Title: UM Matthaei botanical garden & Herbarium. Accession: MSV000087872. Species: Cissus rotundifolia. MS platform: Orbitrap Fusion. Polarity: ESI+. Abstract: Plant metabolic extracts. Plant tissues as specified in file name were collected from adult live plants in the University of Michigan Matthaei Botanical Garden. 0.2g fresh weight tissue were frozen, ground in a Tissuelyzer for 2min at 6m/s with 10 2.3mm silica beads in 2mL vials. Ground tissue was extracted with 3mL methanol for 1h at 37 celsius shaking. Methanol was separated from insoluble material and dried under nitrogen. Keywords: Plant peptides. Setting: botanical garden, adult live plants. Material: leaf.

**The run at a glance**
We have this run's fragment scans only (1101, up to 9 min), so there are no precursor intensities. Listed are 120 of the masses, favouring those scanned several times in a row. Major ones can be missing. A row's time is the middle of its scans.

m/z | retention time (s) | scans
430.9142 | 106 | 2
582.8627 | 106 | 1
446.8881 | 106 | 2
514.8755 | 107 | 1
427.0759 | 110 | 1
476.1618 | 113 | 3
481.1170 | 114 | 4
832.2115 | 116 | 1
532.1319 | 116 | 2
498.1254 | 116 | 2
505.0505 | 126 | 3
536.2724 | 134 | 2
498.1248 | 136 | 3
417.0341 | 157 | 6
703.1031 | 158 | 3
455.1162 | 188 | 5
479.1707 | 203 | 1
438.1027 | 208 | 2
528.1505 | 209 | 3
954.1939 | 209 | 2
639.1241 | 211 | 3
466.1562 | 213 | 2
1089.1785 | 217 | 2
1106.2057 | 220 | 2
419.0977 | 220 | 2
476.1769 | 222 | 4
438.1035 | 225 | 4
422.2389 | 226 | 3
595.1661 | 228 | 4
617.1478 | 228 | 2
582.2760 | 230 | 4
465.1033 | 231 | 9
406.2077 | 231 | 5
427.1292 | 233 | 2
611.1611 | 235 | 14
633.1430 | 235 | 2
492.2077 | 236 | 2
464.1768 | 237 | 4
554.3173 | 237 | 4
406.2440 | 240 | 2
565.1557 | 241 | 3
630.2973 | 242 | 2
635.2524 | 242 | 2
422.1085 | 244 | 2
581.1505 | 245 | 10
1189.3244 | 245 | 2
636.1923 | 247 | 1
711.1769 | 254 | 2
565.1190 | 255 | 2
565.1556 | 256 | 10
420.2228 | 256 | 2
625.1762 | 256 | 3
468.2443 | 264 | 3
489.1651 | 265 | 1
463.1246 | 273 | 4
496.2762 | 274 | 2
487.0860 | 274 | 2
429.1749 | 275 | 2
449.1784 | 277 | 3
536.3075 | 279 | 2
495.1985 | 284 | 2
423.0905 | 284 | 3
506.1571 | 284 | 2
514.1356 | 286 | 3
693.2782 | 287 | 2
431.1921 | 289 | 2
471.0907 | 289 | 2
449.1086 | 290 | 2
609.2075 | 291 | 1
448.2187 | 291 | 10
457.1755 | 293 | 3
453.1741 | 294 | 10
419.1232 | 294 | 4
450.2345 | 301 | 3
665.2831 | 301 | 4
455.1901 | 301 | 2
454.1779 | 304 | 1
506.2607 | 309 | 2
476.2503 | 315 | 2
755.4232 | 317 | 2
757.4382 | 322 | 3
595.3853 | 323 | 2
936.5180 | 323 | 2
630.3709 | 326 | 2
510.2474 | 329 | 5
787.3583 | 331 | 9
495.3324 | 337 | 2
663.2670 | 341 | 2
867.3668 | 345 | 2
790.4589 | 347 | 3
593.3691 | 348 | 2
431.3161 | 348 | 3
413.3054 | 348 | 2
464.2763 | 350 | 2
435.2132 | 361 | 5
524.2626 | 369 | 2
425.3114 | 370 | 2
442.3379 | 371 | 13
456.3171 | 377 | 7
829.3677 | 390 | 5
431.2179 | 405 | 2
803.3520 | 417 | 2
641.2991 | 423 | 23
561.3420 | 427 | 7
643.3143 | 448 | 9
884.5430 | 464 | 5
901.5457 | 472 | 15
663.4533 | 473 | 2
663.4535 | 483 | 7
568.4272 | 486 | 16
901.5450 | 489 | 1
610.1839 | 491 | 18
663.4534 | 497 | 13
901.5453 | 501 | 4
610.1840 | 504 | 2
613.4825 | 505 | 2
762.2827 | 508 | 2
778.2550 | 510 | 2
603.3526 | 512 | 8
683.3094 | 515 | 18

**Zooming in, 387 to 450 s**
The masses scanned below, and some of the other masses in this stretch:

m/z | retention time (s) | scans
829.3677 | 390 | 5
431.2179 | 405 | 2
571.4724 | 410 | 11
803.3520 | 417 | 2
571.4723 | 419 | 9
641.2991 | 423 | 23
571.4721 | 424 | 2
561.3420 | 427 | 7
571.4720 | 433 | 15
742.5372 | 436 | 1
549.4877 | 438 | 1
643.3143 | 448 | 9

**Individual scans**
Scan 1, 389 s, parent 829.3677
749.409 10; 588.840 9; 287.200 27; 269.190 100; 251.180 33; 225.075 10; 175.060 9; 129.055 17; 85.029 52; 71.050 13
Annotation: Low-mass fragments fit 129.055 C6H9O3+, 85.029 C4H5O2+, 71.050 C4H7O+.

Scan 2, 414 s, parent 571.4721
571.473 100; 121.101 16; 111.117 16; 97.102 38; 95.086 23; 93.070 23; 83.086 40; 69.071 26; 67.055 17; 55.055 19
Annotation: Tentative composition C37H63O4+.
Peak formulas, by exact mass:
- 55.055 C4H7+
- 67.055 C5H7+
- 69.071 C5H9+
- 83.086 C6H11+
- 93.070 C7H9+
- 95.086 C7H11+
- 97.102 C7H13+
- 111.117 C8H15+
- 121.101 C9H13+
- 571.473 C37H63O4+ precursor

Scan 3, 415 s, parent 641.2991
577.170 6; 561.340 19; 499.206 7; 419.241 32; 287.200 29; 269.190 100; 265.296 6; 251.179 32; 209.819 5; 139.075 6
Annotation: Ion C32H49O11S+, likely [M+H]+ of C32H48O11S; structure open. A better scan would help confirm this.
Peak formulas, by exact mass:
- 139.075 C8H11O2+
- 251.179 C19H23+
- 269.190 C19H25O+
- 287.200 C19H27O2+
- 561.340 C32H49O8+ (SO3 lost)

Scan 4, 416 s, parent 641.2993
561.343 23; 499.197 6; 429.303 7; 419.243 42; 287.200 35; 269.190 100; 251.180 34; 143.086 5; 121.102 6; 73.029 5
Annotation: Ion C32H49O11S+, likely [M+H]+ of C32H48O11S; structure open. A better scan would help confirm this.
Peak formulas, by exact mass:
- 73.029 C3H5O2+
- 121.102 C9H13+
- 143.086 C11H11+
- 251.180 C19H23+
- 269.190 C19H25O+
- 287.200 C19H27O2+
- 419.243 C24H35O6+
- 429.303 C24H45O4S+
- 561.343 C32H49O8+ (SO3 lost)

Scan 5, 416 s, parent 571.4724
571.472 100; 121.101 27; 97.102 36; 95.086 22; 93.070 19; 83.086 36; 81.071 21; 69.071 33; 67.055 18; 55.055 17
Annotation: Tentative composition C37H63O4+.
Peak formulas, by exact mass:
- 55.055 C4H7+
- 67.055 C5H7+
- 69.071 C5H9+
- 81.071 C6H9+
- 83.086 C6H11+
- 93.070 C7H9+
- 95.086 C7H11+
- 97.102 C7H13+
- 121.101 C9H13+
- 571.472 C37H63O4+ precursor

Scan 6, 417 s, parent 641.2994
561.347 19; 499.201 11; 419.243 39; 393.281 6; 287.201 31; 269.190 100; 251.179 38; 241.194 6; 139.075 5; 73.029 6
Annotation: Ion C32H49O11S+, likely [M+H]+ of C32H48O11S; structure open.
Peak formulas, by exact mass:
- 73.029 C3H5O2+
- 139.075 C8H11O2+
- 241.194 C18H25+
- 251.179 C19H23+
- 269.190 C19H25O+
- 287.201 C19H27O2+
- 393.281 C27H37O2+
- 419.243 C24H35O6+
- 499.201 C24H35O9S+ (C8H14O2 lost)

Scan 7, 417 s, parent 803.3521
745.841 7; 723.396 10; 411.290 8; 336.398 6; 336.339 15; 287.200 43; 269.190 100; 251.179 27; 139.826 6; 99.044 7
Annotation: Neutral losses: SO3 to 723.396. Low-mass fragments fit 99.044 C5H7O2+.

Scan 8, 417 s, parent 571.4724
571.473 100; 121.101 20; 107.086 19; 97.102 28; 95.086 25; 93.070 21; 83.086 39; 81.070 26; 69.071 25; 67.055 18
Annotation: Tentative composition C37H63O4+.
Peak formulas, by exact mass:
- 67.055 C5H7+
- 69.071 C5H9+
- 81.070 C6H9+
- 83.086 C6H11+
- 93.070 C7H9+
- 95.086 C7H11+
- 97.102 C7H13+
- 107.086 C8H11+
- 121.101 C9H13+
- 571.473 C37H63O4+ precursor

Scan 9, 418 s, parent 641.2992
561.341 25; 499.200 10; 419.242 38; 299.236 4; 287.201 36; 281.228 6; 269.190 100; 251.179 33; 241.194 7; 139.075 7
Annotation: Ion C32H49O11S+, likely [M+H]+ of C32H48O11S; structure open.
Peak formulas, by exact mass:
- 139.075 C8H11O2+
- 251.179 C19H23+
- 269.190 C19H25O+
- 287.201 C19H27O2+
- 299.236 C21H31O+
- 419.242 C24H35O6+
- 499.200 C24H35O9S+ (C8H14O2 lost)
- 561.341 C32H49O8+ (SO3 lost)

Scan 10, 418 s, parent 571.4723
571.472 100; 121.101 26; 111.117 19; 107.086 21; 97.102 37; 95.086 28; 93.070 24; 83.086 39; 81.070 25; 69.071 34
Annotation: Tentative composition C37H63O4+.
Peak formulas, by exact mass:
- 69.071 C5H9+
- 81.070 C6H9+
- 83.086 C6H11+
- 93.070 C7H9+
- 95.086 C7H11+
- 97.102 C7H13+
- 107.086 C8H11+
- 111.117 C8H15+
- 121.101 C9H13+
- 571.472 C37H63O4+ precursor

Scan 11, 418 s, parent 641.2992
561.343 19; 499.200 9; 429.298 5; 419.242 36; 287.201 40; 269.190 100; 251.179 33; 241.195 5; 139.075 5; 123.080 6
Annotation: Ion C32H49O11S+, likely [M+H]+ of C32H48O11S; structure open.
Peak formulas, by exact mass:
- 123.080 C8H11O+
- 139.075 C8H11O2+
- 241.195 C18H25+
- 251.179 C19H23+
- 269.190 C19H25O+
- 287.201 C19H27O2+
- 419.242 C24H35O6+
- 499.200 C24H35O9S+ (C8H14O2 lost)
- 561.343 C32H49O8+ (SO3 lost)

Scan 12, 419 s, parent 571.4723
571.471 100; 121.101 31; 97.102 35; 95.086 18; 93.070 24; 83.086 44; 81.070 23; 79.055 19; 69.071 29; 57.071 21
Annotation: Tentative composition C37H63O4+.
Peak formulas, by exact mass:
- 57.071 C4H9+
- 69.071 C5H9+
- 79.055 C6H7+
- 81.070 C6H9+
- 83.086 C6H11+
- 93.070 C7H9+
- 95.086 C7H11+
- 97.102 C7H13+
- 121.101 C9H13+
- 571.471 C37H63O4+ precursor

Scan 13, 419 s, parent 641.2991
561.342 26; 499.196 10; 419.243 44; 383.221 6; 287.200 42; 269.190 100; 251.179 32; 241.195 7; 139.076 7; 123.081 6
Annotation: Ion C32H49O11S+, likely [M+H]+ of C32H48O11S; structure open.
Peak formulas, by exact mass:
- 123.081 C8H11O+
- 139.076 C8H11O2+
- 241.195 C18H25+
- 251.179 C19H23+
- 269.190 C19H25O+
- 287.200 C19H27O2+
- 383.221 C24H31O4+
- 419.243 C24H35O6+
- 561.342 C32H49O8+ (SO3 lost)

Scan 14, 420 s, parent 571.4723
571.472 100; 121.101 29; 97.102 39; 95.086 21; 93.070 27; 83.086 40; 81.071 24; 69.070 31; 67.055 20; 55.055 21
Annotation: Tentative composition C37H63O4+.
Peak formulas, by exact mass:
- 55.055 C4H7+
- 67.055 C5H7+
- 69.070 C5H9+
- 81.071 C6H9+
- 83.086 C6H11+
- 93.070 C7H9+
- 95.086 C7H11+
- 97.102 C7H13+
- 121.101 C9H13+
- 571.472 C37H63O4+ precursor

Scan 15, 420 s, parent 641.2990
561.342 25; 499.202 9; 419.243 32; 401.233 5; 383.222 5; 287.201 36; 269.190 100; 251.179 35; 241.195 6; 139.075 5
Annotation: Ion C32H49O11S+, likely [M+H]+ of C32H48O11S; structure open.
Peak formulas, by exact mass:
- 139.075 C8H11O2+
- 241.195 C18H25+
- 251.179 C19H23+
- 269.190 C19H25O+
- 287.201 C19H27O2+
- 383.222 C24H31O4+
- 401.233 C24H33O5+
- 419.243 C24H35O6+
- 499.202 C24H35O9S+ (C8H14O2 lost)
- 561.342 C32H49O8+ (SO3 lost)

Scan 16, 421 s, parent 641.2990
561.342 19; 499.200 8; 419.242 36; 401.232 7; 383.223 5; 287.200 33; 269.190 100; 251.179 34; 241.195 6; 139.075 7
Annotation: Ion C32H49O11S+, likely [M+H]+ of C32H48O11S; structure open.
Peak formulas, by exact mass:
- 139.075 C8H11O2+
- 241.195 C18H25+
- 251.179 C19H23+
- 269.190 C19H25O+
- 287.200 C19H27O2+
- 383.223 C24H31O4+
- 401.232 C24H33O5+
- 419.242 C24H35O6+
- 499.200 C24H35O9S+ (C8H14O2 lost)
- 561.342 C32H49O8+ (SO3 lost)

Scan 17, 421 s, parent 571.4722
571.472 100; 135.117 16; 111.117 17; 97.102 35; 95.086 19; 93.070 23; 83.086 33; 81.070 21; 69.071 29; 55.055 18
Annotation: Tentative composition C37H63O4+.
Peak formulas, by exact mass:
- 55.055 C4H7+
- 69.071 C5H9+
- 81.070 C6H9+
- 83.086 C6H11+
- 93.070 C7H9+
- 95.086 C7H11+
- 97.102 C7H13+
- 111.117 C8H15+
- 135.117 C10H15+
- 571.472 C37H63O4+ precursor

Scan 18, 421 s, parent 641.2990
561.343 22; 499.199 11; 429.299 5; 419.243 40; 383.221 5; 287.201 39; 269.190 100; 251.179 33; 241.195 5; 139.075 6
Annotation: Ion C32H49O11S+, likely [M+H]+ of C32H48O11S; structure open.
Peak formulas, by exact mass:
- 139.075 C8H11O2+
- 241.195 C18H25+
- 251.179 C19H23+
- 269.190 C19H25O+
- 287.201 C19H27O2+
- 383.221 C24H31O4+
- 419.243 C24H35O6+
- 429.299 C27H41O4+
- 499.199 C24H35O9S+ (C8H14O2 lost)
- 561.343 C32H49O8+ (SO3 lost)

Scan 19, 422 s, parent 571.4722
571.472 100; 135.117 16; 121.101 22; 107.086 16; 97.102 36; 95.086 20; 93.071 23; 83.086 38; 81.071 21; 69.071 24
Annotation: Tentative composition C37H63O4+.
Peak formulas, by exact mass:
- 69.071 C5H9+
- 81.071 C6H9+
- 83.086 C6H11+
- 93.071 C7H9+
- 95.086 C7H11+
- 97.102 C7H13+
- 107.086 C8H11+
- 121.101 C9H13+
- 135.117 C10H15+
- 571.472 C37H63O4+ precursor

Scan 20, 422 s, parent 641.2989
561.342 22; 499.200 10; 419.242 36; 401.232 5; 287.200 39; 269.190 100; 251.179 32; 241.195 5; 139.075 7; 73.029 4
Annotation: Ion C32H49O11S+, likely [M+H]+ of C32H48O11S; structure open.
Peak formulas, by exact mass:
- 73.029 C3H5O2+
- 139.075 C8H11O2+
- 241.195 C18H25+
- 251.179 C19H23+
- 269.190 C19H25O+
- 287.200 C19H27O2+
- 401.232 C24H33O5+
- 419.242 C24H35O6+
- 499.200 C24H35O9S+ (C8H14O2 lost)
- 561.342 C32H49O8+ (SO3 lost)

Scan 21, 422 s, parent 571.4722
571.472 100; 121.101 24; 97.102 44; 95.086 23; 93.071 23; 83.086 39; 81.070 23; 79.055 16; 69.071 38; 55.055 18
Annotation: Tentative composition C37H63O4+.
Peak formulas, by exact mass:
- 55.055 C4H7+
- 69.071 C5H9+
- 79.055 C6H7+
- 81.070 C6H9+
- 83.086 C6H11+
- 93.071 C7H9+
- 95.086 C7H11+
- 97.102 C7H13+
- 121.101 C9H13+
- 571.472 C37H63O4+ precursor

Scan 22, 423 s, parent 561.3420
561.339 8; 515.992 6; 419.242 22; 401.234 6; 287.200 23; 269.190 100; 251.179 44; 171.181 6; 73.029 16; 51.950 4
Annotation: Ion C32H49O8+, likely [M+H]+ of C32H48O8; structure open. Class: Steroids and steroid derivatives.
Structure candidates for C32H48O8 [M+H]+, most likely first:
- C=C1CCC2(OC1)OC1CC3C4CC=C5CC(O)CC(OC6OCC(O)C(O)C6O)C5(C)C4CCC3(C)C1C2C (13%)
- C=C1CCC2(OC1)OC1CC3C4CC=C5CC(OC6OCC(O)C(O)C6O)CC(O)C5(C)C4CCC3(C)C1C2C (12%)
- not listed (75%)
Peak formulas, by exact mass:
- 73.029 C3H5O2+
- 251.179 C19H23+
- 269.190 C19H25O+
- 287.200 C19H27O2+
- 401.234 C24H33O5+ (C8H16O3 lost)
- 419.242 C24H35O6+ (C8H14O2 lost)
- 561.339 C32H49O8+ precursor

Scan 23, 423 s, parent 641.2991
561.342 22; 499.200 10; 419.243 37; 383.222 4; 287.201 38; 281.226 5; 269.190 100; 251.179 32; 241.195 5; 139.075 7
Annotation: Ion C32H49O11S+, likely [M+H]+ of C32H48O11S; structure open.
Peak formulas, by exact mass:
- 139.075 C8H11O2+
- 241.195 C18H25+
- 251.179 C19H23+
- 269.190 C19H25O+
- 281.226 C21H29+
- 287.201 C19H27O2+
- 383.222 C24H31O4+
- 419.243 C24H35O6+
- 499.200 C24H35O9S+ (C8H14O2 lost)
- 561.342 C32H49O8+ (SO3 lost)

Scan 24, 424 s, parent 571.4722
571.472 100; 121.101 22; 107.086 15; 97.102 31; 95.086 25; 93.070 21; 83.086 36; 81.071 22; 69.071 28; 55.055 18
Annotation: Tentative composition C37H63O4+.
Peak formulas, by exact mass:
- 55.055 C4H7+
- 69.071 C5H9+
- 81.071 C6H9+
- 83.086 C6H11+
- 93.070 C7H9+
- 95.086 C7H11+
- 97.102 C7H13+
- 107.086 C8H11+
- 121.101 C9H13+
- 571.472 C37H63O4+ precursor

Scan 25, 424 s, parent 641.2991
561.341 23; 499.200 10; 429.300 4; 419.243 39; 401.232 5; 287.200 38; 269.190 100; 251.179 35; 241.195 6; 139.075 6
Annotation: Ion C32H49O11S+, likely [M+H]+ of C32H48O11S; structure open.
Peak formulas, by exact mass:
- 139.075 C8H11O2+
- 241.195 C18H25+
- 251.179 C19H23+
- 269.190 C19H25O+
- 287.200 C19H27O2+
- 401.232 C24H33O5+
- 419.243 C24H35O6+
- 429.300 C27H41O4+
- 499.200 C24H35O9S+ (C8H14O2 lost)
- 561.341 C32H49O8+ (SO3 lost)

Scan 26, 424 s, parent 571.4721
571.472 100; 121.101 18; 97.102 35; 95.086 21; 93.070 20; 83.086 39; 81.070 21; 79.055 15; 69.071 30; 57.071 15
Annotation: Tentative composition C37H63O4+.
Peak formulas, by exact mass:
- 57.071 C4H9+
- 69.071 C5H9+
- 79.055 C6H7+
- 81.070 C6H9+
- 83.086 C6H11+
- 93.070 C7H9+
- 95.086 C7H11+
- 97.102 C7H13+
- 121.101 C9H13+
- 571.472 C37H63O4+ precursor

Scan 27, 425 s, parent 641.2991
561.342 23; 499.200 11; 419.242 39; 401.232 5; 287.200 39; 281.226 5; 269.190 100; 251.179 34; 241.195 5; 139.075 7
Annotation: Ion C32H49O11S+, likely [M+H]+ of C32H48O11S; structure open.
Peak formulas, by exact mass:
- 139.075 C8H11O2+
- 241.195 C18H25+
- 251.179 C19H23+
- 269.190 C19H25O+
- 281.226 C21H29+
- 287.200 C19H27O2+
- 401.232 C24H33O5+
- 419.242 C24H35O6+
- 499.200 C24H35O9S+ (C8H14O2 lost)
- 561.342 C32H49O8+ (SO3 lost)

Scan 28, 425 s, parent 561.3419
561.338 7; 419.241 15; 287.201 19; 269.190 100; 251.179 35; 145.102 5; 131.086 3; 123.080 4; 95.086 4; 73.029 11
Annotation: Ion C32H49O8+, likely [M+H]+ of C32H48O8; structure open. Class: Steroids and steroid derivatives.
Structure candidates for C32H48O8 [M+H]+, most likely first:
- C=C1CCC2(OC1)OC1CC3C4CC=C5CC(O)CC(OC6OCC(O)C(O)C6O)C5(C)C4CCC3(C)C1C2C (13%)
- C=C1CCC2(OC1)OC1CC3C4CC=C5CC(OC6OCC(O)C(O)C6O)CC(O)C5(C)C4CCC3(C)C1C2C (12%)
- not listed (75%)
Peak formulas, by exact mass:
- 73.029 C3H5O2+
- 95.086 C7H11+
- 145.102 C11H13+
- 251.179 C19H23+
- 269.190 C19H25O+
- 287.201 C19H27O2+
- 561.338 C32H49O8+ precursor

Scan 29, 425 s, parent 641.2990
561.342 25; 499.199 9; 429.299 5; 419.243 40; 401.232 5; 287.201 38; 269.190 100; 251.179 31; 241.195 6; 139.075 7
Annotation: Ion C32H49O11S+, likely [M+H]+ of C32H48O11S; structure open.
Peak formulas, by exact mass:
- 139.075 C8H11O2+
- 241.195 C18H25+
- 251.179 C19H23+
- 269.190 C19H25O+
- 287.201 C19H27O2+
- 401.232 C24H33O5+
- 419.243 C24H35O6+
- 429.299 C27H41O4+
- 499.199 C24H35O9S+ (C8H14O2 lost)
- 561.342 C32H49O8+ (SO3 lost)

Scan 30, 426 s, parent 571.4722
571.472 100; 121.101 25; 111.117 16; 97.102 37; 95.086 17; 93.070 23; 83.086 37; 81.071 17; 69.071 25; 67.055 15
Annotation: Tentative composition C37H63O4+.
Peak formulas, by exact mass:
- 67.055 C5H7+
- 69.071 C5H9+
- 81.071 C6H9+
- 83.086 C6H11+
- 93.070 C7H9+
- 95.086 C7H11+
- 97.102 C7H13+
- 111.117 C8H15+
- 121.101 C9H13+
- 571.472 C37H63O4+ precursor

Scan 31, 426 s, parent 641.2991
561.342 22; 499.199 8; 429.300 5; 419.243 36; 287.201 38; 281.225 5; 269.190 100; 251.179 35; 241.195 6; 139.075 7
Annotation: Ion C32H49O11S+, likely [M+H]+ of C32H48O11S; structure open.
Peak formulas, by exact mass:
- 139.075 C8H11O2+
- 241.195 C18H25+
- 251.179 C19H23+
- 269.190 C19H25O+
- 287.201 C19H27O2+
- 419.243 C24H35O6+
- 429.300 C27H41O4+
- 499.199 C24H35O9S+ (C8H14O2 lost)
- 561.342 C32H49O8+ (SO3 lost)

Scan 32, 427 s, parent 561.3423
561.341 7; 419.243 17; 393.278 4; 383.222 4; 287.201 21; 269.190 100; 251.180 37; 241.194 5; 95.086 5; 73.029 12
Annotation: Ion C32H49O8+, likely [M+H]+ of C32H48O8; structure open. Class: Steroids and steroid derivatives.
Structure candidates for C32H48O8 [M+H]+, most likely first:
- C=C1CCC2(OC1)OC1CC3C4CC=C5CC(O)CC(OC6OCC(O)C(O)C6O)C5(C)C4CCC3(C)C1C2C (13%)
- C=C1CCC2(OC1)OC1CC3C4CC=C5CC(OC6OCC(O)C(O)C6O)CC(O)C5(C)C4CCC3(C)C1C2C (12%)
- not listed (75%)
Peak formulas, by exact mass:
- 73.029 C3H5O2+
- 95.086 C7H11+
- 251.180 C19H23+
- 269.190 C19H25O+
- 287.201 C19H27O2+
- 419.243 C24H35O6+ (C8H14O2 lost)
- 561.341 C32H49O8+ precursor

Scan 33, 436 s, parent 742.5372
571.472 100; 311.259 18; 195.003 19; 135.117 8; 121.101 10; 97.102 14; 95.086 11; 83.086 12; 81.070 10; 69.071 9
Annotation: Composition C41H77NO8P+; not identified further. Class: Glycerophospholipids. A better scan would help confirm this.
Peak formulas, by exact mass:
- 69.071 C5H9+
- 81.070 C6H9+
- 83.086 C6H11+
- 95.086 C7H11+
- 97.102 C7H13+
- 121.101 C9H13+
- 135.117 C10H15+
- 311.259 C19H35O3+
- 571.472 C37H63O4+

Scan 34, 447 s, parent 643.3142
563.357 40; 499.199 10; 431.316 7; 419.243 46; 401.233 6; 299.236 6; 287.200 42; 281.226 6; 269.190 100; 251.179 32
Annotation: Ion C32H51O11S+, likely [M+H]+ of C32H50O11S; structure open. Class: Steroids and steroid derivatives.
Peak formulas, by exact mass:
- 251.179 C19H23+
- 269.190 C19H25O+
- 281.226 C21H29+
- 287.200 C19H27O2+
- 299.236 C21H31O+
- 401.233 C24H33O5+
- 419.243 C24H35O6+
- 431.316 C27H43O4+
- 499.199 C24H35O9S+ (C8H16O2 lost)
- 563.357 C32H51O8+ (SO3 lost)

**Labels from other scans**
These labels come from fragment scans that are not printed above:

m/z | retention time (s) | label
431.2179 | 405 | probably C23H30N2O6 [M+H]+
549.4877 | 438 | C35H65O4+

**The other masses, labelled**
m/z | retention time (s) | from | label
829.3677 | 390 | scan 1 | unknown
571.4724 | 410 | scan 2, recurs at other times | tentatively C37H63O4+ (perhaps background, or a peak's tail)
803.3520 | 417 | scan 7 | unknown
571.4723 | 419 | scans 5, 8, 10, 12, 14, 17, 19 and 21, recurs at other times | tentatively C37H63O4+ (perhaps background, or a peak's tail)
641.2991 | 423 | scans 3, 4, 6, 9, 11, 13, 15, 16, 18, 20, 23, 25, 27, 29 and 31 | probably C32H48O11S [M+H]+
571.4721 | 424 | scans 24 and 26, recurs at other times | tentatively C37H63O4+ (perhaps background, or a peak's tail)
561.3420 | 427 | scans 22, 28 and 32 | probably C32H48O8 [M+H]+
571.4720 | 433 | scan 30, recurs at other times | tentatively C37H63O4+ (perhaps background, or a peak's tail)
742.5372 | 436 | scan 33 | probably C41H77NO8P+
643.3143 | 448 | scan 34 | probably C32H50O11S [M+H]+